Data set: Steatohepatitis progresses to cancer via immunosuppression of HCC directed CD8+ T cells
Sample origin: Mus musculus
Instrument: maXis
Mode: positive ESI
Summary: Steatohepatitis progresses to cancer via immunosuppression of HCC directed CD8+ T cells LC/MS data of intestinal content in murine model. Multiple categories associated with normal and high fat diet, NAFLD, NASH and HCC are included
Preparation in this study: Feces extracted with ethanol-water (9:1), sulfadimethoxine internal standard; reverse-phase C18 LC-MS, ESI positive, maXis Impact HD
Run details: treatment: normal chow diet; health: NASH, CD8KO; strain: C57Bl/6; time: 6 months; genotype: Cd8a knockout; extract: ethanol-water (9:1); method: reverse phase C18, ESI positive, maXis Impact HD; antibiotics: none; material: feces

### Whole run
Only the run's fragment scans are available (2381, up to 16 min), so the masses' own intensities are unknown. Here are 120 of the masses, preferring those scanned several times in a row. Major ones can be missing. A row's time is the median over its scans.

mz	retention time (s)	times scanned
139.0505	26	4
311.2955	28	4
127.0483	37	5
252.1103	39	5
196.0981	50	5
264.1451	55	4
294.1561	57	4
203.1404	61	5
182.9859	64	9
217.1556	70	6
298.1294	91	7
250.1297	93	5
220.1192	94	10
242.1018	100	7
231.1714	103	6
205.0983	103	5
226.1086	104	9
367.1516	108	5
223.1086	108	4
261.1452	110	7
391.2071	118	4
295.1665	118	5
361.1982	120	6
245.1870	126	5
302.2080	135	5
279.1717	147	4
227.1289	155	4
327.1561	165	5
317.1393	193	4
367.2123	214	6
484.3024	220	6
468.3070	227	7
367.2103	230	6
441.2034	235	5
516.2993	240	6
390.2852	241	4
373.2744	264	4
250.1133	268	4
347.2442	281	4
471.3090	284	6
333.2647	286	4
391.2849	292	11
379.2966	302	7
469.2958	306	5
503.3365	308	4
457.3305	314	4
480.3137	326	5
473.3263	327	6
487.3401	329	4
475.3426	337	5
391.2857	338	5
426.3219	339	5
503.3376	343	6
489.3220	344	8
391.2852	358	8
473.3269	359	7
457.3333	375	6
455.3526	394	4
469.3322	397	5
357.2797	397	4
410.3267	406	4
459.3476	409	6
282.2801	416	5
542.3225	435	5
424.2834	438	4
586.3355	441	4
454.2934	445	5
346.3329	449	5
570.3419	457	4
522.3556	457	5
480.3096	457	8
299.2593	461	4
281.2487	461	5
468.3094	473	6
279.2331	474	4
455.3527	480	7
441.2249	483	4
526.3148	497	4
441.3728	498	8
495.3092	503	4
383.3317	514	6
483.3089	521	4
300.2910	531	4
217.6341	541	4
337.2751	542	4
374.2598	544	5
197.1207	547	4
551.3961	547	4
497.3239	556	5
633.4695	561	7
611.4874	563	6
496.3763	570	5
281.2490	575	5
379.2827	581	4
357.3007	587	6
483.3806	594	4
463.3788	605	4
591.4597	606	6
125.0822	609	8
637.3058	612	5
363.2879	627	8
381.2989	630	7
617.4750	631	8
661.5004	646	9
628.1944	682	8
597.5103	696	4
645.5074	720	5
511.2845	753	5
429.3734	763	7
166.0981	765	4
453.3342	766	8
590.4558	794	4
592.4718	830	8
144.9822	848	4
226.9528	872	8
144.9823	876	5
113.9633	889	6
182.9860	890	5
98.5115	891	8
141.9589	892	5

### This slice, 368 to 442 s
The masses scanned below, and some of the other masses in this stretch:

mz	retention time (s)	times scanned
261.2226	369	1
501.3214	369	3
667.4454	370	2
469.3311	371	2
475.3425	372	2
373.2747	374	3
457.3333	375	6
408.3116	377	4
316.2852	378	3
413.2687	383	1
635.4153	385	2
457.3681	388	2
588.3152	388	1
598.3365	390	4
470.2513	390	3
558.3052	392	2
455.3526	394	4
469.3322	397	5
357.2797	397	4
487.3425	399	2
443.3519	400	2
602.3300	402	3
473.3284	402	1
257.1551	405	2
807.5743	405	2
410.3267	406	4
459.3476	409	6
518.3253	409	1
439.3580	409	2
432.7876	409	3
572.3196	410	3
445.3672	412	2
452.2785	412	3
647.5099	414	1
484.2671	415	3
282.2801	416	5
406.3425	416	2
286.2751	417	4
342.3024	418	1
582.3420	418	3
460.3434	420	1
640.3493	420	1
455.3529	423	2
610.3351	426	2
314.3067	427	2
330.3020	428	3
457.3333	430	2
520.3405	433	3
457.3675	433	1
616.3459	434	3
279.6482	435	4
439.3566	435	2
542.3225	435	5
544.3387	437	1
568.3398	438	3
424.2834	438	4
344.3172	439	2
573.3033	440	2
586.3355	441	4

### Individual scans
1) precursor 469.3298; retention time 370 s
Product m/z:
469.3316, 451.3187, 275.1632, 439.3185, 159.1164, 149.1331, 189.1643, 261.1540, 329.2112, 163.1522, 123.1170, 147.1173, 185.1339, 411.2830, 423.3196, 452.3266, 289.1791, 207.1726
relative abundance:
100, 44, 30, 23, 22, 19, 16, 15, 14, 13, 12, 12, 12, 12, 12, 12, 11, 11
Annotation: Ion formula probably C30H45O4+. This scan alone may not settle the call.

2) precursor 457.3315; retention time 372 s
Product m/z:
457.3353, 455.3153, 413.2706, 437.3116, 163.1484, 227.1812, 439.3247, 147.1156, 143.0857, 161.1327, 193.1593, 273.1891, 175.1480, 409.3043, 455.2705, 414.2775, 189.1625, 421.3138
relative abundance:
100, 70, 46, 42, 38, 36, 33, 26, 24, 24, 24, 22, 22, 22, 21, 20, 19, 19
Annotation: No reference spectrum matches. Formula: undetermined. Fragments with one fitting formula: 163.1484 C12H19+, 161.1327 C12H17+, 143.0857 C11H11+.

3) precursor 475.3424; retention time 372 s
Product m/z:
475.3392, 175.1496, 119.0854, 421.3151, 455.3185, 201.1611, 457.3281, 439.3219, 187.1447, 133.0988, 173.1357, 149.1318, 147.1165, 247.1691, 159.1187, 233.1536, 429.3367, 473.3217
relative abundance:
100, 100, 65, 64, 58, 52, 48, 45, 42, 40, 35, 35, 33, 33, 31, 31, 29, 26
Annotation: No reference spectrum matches. Formula: undetermined. Neutral losses: 2 H2O to 439.3219, CH2O2 to 429.3367. Fragments with one fitting formula: 149.1318 C11H17+, 147.1165 C11H15+, 119.0854 C9H11+.

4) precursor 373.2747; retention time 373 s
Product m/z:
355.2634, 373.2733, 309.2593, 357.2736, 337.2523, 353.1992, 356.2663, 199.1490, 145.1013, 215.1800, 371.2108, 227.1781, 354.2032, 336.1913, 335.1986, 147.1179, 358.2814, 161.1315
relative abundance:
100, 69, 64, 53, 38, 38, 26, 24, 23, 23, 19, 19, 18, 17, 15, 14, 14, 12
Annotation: Ion formula C24H37O3+; adduct and structure open.
Peak assignments: 373.2733 C24H37O3+ (precursor); 355.2634 C24H35O2+ (loss of H2O); 337.2523 C24H33O+ (loss of 2 H2O); 309.2593 C23H33+ (loss of CH2O2 + H2O); 215.1800 C16H23+; 199.1490 C15H19+; 147.1179 C11H15+; 145.1013 C11H13+

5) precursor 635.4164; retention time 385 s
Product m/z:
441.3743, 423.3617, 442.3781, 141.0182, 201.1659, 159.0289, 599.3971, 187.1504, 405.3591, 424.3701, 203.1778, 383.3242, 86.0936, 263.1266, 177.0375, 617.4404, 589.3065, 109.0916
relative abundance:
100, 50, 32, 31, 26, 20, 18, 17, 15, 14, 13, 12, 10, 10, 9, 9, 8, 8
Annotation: Ion formula C36H59O9+; adduct and structure open.
Peak assignments: 599.3971 C36H55O7+ (loss of 2 H2O); 441.3743 C30H49O2+; 424.3701 C30H48O+•; 423.3617 C30H47O+; 405.3591 C23H49O5+; 159.0289 C6H7O5+; 141.0182 C6H5O4+

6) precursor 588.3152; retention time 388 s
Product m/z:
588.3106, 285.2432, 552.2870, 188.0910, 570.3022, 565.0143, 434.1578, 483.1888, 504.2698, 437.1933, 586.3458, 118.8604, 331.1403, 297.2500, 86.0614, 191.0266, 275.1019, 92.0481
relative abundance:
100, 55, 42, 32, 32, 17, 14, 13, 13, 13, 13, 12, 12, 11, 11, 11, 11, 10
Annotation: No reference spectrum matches. Formula: undetermined.

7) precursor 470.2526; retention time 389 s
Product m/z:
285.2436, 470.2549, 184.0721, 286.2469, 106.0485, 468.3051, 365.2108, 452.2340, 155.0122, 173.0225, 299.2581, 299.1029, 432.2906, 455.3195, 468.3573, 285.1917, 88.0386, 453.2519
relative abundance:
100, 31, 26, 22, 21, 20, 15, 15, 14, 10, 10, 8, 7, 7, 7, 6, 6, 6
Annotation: Ion formula C20H41NO9P+; adduct and structure open. Class: Glycerophospholipids.
Peak assignments: 470.2549 C20H41NO9P+ (precursor); 365.2108 C17H34O6P+; 299.2581 C18H35O3+; 285.2436 C17H33O3+; 88.0386 C3H6NO2+

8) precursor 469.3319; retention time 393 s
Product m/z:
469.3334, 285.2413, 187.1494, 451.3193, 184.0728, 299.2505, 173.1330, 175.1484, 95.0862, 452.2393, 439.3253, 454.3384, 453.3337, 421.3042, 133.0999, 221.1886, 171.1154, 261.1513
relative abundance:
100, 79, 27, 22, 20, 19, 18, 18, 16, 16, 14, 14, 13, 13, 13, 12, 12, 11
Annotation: Ion formula C30H45O4+; adduct and structure open.
Chance of each structure: Quillaic acid, CC1(C)CCC2(C(=O)O)C(O)CC3(C)C(=CCC4C5(C)CCC(O)C(C)(C=O)C5CCC43C)C2C1 as [M+H-H2O]+: 0.05; Kadsuracoccinic acid a, C=C(C)C1CCC2C(=CCC3(C)C(=C(C)CCC=C(C)C(=O)O)CCC23C)C1(C)CCC(=O)O as [M+H]+: 0.04; Glabrolide, CC12CC(OC1=O)C1(C)CCC3(C)C(=CC(=O)C4C5(C)CCC(O)C(C)(C)C5CCC43C)C1C2 as [M+H]+: 0.04; something else: 0.87
Peak assignments: 469.3334 C30H45O4+ (precursor); 451.3193 C30H43O3+ (loss of H2O); 285.2413 C17H33O3+; 187.1494 C14H19+; 175.1484 C13H19+; 173.1330 C13H17+; 95.0862 C7H11+

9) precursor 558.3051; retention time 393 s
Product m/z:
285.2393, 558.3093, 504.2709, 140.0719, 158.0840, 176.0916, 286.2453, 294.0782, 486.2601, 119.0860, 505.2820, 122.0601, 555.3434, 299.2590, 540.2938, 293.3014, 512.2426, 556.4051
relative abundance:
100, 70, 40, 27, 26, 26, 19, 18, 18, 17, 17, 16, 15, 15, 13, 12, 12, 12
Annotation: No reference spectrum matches. Formula: undetermined. Neutral losses: H2O to 540.2938. Fragments with one fitting formula: 119.0860 C9H11+.

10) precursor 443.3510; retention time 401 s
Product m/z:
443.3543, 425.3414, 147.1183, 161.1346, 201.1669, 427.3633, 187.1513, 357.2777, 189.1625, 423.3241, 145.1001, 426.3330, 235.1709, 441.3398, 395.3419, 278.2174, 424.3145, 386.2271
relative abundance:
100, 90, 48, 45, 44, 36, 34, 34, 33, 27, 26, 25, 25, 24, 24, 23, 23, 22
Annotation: Ion formula probably C29H47O3+. Some main peaks are unassigned, so the spectrum may be mixed.

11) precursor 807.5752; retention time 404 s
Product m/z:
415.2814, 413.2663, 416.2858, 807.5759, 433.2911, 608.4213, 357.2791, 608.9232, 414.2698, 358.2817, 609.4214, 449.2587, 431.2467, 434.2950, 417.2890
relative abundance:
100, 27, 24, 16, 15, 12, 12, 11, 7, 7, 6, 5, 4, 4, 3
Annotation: Ion formula C48H80NaO8+; adduct and structure open. Class: Steroids and steroid derivatives.
Peak assignments: 807.5759 C48H80NaO8+ (precursor); 415.2814 C24H40NaO4+; 413.2663 C24H38NaO4+; 357.2791 C24H37O2+

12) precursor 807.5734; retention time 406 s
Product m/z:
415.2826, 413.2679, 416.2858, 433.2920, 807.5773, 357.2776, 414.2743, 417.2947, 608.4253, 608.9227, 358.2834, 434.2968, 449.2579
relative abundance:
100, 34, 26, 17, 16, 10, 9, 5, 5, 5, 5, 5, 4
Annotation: Ion formula C48H80NaO8+; adduct and structure open. Class: Steroids and steroid derivatives.

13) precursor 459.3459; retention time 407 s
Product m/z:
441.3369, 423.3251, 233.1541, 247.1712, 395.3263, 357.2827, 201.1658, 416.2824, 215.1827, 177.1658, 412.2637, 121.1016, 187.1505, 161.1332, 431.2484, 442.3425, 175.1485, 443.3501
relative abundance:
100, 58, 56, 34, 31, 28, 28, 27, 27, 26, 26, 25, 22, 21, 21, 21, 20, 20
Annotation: Ion formula C29H47O4+; adduct and structure open.

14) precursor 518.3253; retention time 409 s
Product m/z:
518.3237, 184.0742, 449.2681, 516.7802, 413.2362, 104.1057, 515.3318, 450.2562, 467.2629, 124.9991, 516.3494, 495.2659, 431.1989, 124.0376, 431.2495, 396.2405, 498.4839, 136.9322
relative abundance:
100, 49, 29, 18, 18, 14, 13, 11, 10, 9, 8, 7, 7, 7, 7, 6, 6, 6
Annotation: Lipid: LPC 18:3 (C26H48NO7P, [M+H]+).
Peak assignments: 518.3237 C26H49NO7P+ (precursor); 450.2562 C25H39O5P+•; 449.2681 C22H42O7P+ (loss of C4H7N); 184.0742 C5H15NO4P+; 124.9991 C2H6O4P+

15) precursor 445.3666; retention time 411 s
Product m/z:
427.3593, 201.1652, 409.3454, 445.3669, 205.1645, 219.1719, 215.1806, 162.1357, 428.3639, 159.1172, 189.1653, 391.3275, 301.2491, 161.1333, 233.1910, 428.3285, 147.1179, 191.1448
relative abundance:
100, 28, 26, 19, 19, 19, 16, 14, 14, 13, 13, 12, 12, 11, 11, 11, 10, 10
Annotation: Ion formula probably C29H49O3+.
Peak assignments: 445.3669 C29H49O3+ (precursor); 427.3593 C29H47O2+ (loss of H2O); 409.3454 C29H45O+ (loss of 2 H2O); 233.1910 C16H25O+; 215.1806 C16H23+; 201.1652 C15H21+; 161.1333 C12H17+; 159.1172 C12H15+; 147.1179 C11H15+

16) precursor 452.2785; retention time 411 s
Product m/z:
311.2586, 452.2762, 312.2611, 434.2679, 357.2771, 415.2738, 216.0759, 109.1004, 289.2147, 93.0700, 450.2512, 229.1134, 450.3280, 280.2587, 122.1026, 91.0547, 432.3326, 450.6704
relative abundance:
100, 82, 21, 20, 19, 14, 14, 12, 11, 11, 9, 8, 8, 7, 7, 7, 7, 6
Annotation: Ion formula C21H43NO7P+; adduct and structure open. Class: Glycerophospholipids.
Peak assignments: 452.2762 C21H43NO7P+ (precursor); 434.2679 C21H41NO6P+ (loss of H2O); 311.2586 C19H35O3+; 109.1004 C8H13+; 93.0700 C7H9+; 91.0547 C7H7+

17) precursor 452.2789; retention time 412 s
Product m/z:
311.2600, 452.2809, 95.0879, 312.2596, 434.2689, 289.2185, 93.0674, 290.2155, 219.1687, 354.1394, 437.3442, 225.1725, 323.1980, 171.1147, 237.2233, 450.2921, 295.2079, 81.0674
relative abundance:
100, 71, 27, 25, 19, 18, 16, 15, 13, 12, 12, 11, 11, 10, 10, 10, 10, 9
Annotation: [M+H]+ of LPE 16:1, C21H42NO7P (rule-based lipid annotation). Double-bond position and branching are not determined.
Peak assignments: 452.2809 C21H43NO7P+ (precursor); 434.2689 C21H41NO6P+ (loss of H2O); 323.1980 C15H32O5P+; 311.2600 C19H35O3+

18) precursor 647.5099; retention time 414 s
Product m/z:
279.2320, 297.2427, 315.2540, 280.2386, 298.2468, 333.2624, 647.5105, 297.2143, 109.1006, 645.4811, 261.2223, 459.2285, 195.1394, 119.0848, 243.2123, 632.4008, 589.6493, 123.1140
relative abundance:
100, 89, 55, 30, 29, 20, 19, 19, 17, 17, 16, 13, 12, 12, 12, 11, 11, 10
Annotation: Ion formula probably C36H71O9+.
Chance of each structure for C36H70O9 [M+H]+: O=C(O)CCCCCCCC(O)C(O)CCCCCCCCOC(=O)CCCCCCCC(O)C(O)CCCCCCCCO: 0.20; something else: 0.80
Peak assignments: 647.5105 C36H71O9+ (precursor); 333.2624 C18H37O5+; 315.2540 C18H35O4+; 297.2427 C18H33O3+; 279.2320 C18H31O2+; 261.2223 C18H29O+; 243.2123 C18H27+; 195.1394 C12H19O2+; 119.0848 C9H11+; 109.1006 C8H13+

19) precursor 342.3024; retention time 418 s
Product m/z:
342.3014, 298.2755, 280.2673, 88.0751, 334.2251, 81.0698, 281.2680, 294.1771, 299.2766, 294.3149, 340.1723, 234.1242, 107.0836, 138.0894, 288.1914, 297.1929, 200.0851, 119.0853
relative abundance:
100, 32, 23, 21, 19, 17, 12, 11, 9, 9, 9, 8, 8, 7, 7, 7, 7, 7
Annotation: Ion formula C20H40NO3+; adduct and structure open. This scan alone may not settle the call.

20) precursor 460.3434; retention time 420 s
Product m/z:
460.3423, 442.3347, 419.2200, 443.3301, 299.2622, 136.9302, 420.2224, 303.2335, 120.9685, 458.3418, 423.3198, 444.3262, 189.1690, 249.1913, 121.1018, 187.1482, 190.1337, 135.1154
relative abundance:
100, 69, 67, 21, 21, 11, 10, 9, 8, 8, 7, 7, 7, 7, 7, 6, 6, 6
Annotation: Ion formula C28H46NO4+; adduct and structure open.

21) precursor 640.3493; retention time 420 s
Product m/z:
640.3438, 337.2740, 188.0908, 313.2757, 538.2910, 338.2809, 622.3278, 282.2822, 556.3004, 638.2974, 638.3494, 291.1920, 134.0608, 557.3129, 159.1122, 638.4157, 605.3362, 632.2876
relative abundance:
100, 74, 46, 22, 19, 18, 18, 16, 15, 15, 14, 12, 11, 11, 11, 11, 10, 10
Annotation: [M+H]+ of C29H54NO12P; a weak lead is Hexosyl LPE 18:2, CCCCCC=CCC=CCCCCCCCC(=O)OC(CO)COP(=O)(O)OCCNC1OC(CO)C(O)C(O)C1O or something close to it. This scan alone may not settle the call.
Chance of each structure for C29H54NO12P [M+H]+: Hexosyl LPE 18:2, CCCCCC=CCC=CCCCCCCCC(=O)OC(CO)COP(=O)(O)OCCNC1OC(CO)C(O)C(O)C1O: 0.22; CCCCCC=CCC=CCCCCCCCC(=O)OC(CO)COP(=O)(O)OCCNCC1(O)OCC(O)C(O)C1O: 0.15; CCCCCC=CCC=CCCCCCCCC(=O)OCC(O)COP(=O)(O)OCCNCC1(O)OCC(O)C(O)C1O: 0.11; something else: 0.52
Peak assignments: 640.3438 C29H55NO12P+ (precursor); 605.3362 C29H52NO10P+•; 557.3129 C28H48NO8P+•; 338.2809 C17H41NO3P+; 337.2740 C21H37O3+; 313.2757 C19H37O3+; 134.0608 C8H8NO+

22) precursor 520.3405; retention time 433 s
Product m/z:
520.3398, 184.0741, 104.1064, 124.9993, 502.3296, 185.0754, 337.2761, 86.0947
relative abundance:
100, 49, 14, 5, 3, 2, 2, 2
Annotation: Level 3: LPC 18:2 | C26H50NO7P | [M+H]+.
Peak assignments: 520.3398 C26H51NO7P+ (precursor); 502.3296 C26H49NO6P+ (loss of H2O); 184.0741 C5H15NO4P+; 124.9993 C2H6O4P+; 104.1064 C5H14NO+

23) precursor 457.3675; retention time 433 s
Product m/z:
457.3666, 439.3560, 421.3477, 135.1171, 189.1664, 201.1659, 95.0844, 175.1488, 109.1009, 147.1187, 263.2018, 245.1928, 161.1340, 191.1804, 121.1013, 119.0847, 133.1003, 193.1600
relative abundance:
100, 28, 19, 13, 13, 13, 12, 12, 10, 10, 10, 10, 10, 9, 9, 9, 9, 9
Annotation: Ion formula C30H49O3+; adduct and structure open.
Peak assignments: 457.3666 C30H49O3+ (precursor); 439.3560 C30H47O2+ (loss of H2O); 421.3477 C30H45O+ (loss of 2 H2O); 263.2018 C17H27O2+; 193.1600 C13H21O+; 191.1804 C14H23+; 175.1488 C13H19+; 135.1171 C10H15+; 121.1013 C9H13+; 109.1009 C8H13+

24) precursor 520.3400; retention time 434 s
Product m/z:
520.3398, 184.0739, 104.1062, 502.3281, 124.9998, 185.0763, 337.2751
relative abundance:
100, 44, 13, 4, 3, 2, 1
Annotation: LPC 18:2, C26H50NO7P, [M+H]+; lysophosphatidylcholine by its class-specific fragments.
Peak assignments: 520.3398 C26H51NO7P+ (precursor); 502.3281 C26H49NO6P+ (loss of H2O); 184.0739 C5H15NO4P+; 124.9998 C2H6O4P+; 104.1062 C5H14NO+

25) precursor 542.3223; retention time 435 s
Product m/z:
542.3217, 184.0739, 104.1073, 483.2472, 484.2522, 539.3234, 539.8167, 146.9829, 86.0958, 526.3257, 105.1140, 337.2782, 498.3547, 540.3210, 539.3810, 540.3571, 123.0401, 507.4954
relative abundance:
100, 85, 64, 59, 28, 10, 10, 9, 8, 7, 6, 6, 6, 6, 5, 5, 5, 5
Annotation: Appears at about the same time as scan 22, and the two masses fit one molecule, C26H50NO7P, as [M+H]+ there and [M+Na]+ here. The ion is then C26H50NNaO7P+.
Peak assignments: 542.3217 C26H50NNaO7P+ (precursor); 483.2472 C23H41NaO7P+ (loss of C3H9N); 146.9829 C2H5NaO4P+; 104.1073 C5H14NO+; 86.0958 C5H12N+

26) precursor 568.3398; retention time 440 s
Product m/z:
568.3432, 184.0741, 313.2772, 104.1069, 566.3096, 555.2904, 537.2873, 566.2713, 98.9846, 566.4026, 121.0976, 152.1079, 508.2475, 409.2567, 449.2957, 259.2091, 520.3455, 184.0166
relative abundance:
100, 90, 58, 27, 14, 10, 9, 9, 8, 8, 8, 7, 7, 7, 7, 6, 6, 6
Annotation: Fragments are those of a lysophosphatidylcholine. Mass fits LPC 22:6, C30H50NO7P, as [M+H]+.
Peak assignments: 568.3432 C30H51NO7P+ (precursor); 313.2772 C22H35N+•; 184.0741 C5H15NO4P+; 184.0166 C7H7NO3P+; 152.1079 C9H14NO+; 104.1069 C5H14NO+; 98.9846 H4O4P+

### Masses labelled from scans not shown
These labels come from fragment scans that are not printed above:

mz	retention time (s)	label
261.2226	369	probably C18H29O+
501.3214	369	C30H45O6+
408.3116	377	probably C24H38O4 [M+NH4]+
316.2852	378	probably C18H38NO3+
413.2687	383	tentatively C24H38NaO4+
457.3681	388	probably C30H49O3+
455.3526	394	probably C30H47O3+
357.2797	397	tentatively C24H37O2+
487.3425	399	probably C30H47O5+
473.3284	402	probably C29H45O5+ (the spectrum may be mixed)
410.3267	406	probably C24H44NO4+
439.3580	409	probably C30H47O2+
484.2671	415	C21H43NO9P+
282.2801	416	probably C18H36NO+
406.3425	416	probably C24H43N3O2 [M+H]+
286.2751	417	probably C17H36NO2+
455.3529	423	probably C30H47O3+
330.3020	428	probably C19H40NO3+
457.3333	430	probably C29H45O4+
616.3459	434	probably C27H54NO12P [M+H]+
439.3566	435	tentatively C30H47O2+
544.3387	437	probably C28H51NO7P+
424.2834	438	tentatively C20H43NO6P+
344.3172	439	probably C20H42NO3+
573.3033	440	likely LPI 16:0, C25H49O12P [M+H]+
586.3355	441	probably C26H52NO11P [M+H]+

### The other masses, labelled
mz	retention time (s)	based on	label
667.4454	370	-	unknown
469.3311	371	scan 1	tentatively C30H45O4+
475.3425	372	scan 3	unknown
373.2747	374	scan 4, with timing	probably [M+H-H2O]+ of the molecule that gives 408.3116 (C24H38O4)
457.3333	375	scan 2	unknown
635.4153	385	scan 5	C36H59O9+
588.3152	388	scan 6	unknown
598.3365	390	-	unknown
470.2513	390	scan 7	C20H41NO9P+
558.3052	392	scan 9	unknown
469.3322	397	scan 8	C30H45O4+
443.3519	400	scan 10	tentatively C29H47O3+ (the spectrum may be mixed)
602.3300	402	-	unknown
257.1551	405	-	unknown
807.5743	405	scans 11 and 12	C48H80NaO8+
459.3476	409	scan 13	probably C29H47O4+
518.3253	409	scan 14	LPC 18:3, C26H48NO7P [M+H]+
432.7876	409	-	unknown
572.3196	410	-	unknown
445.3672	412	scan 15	tentatively C29H49O3+
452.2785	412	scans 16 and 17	LPE 16:1, C21H42NO7P [M+H]+
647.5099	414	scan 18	tentatively C36H71O9+
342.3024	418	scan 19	probably C20H40NO3+
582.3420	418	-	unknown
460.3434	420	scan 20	probably C28H46NO4+
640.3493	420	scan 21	tentatively Hexosyl LPE 18:2 or an isomer, C29H54NO12P [M+H]+
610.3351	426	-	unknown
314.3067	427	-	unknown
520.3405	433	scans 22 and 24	LPC 18:2, C26H50NO7P [M+H]+
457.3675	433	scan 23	C30H49O3+
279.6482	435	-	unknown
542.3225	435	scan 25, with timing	probably [M+Na]+ of the molecule that gives 520.3405 (LPC 18:2)
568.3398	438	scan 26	LPC 22:6, C30H50NO7P [M+H]+

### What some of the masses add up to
- At 377 s, 2 masses probably come from one molecule, C24H38O4: 408.3116 [M+NH4]+ and 373.2747 [M+H-H2O]+.
- At 433 s, 2 masses probably come from one molecule, LPC 18:2 (C26H50NO7P): 520.3405 [M+H]+ and 542.3225 [M+Na]+.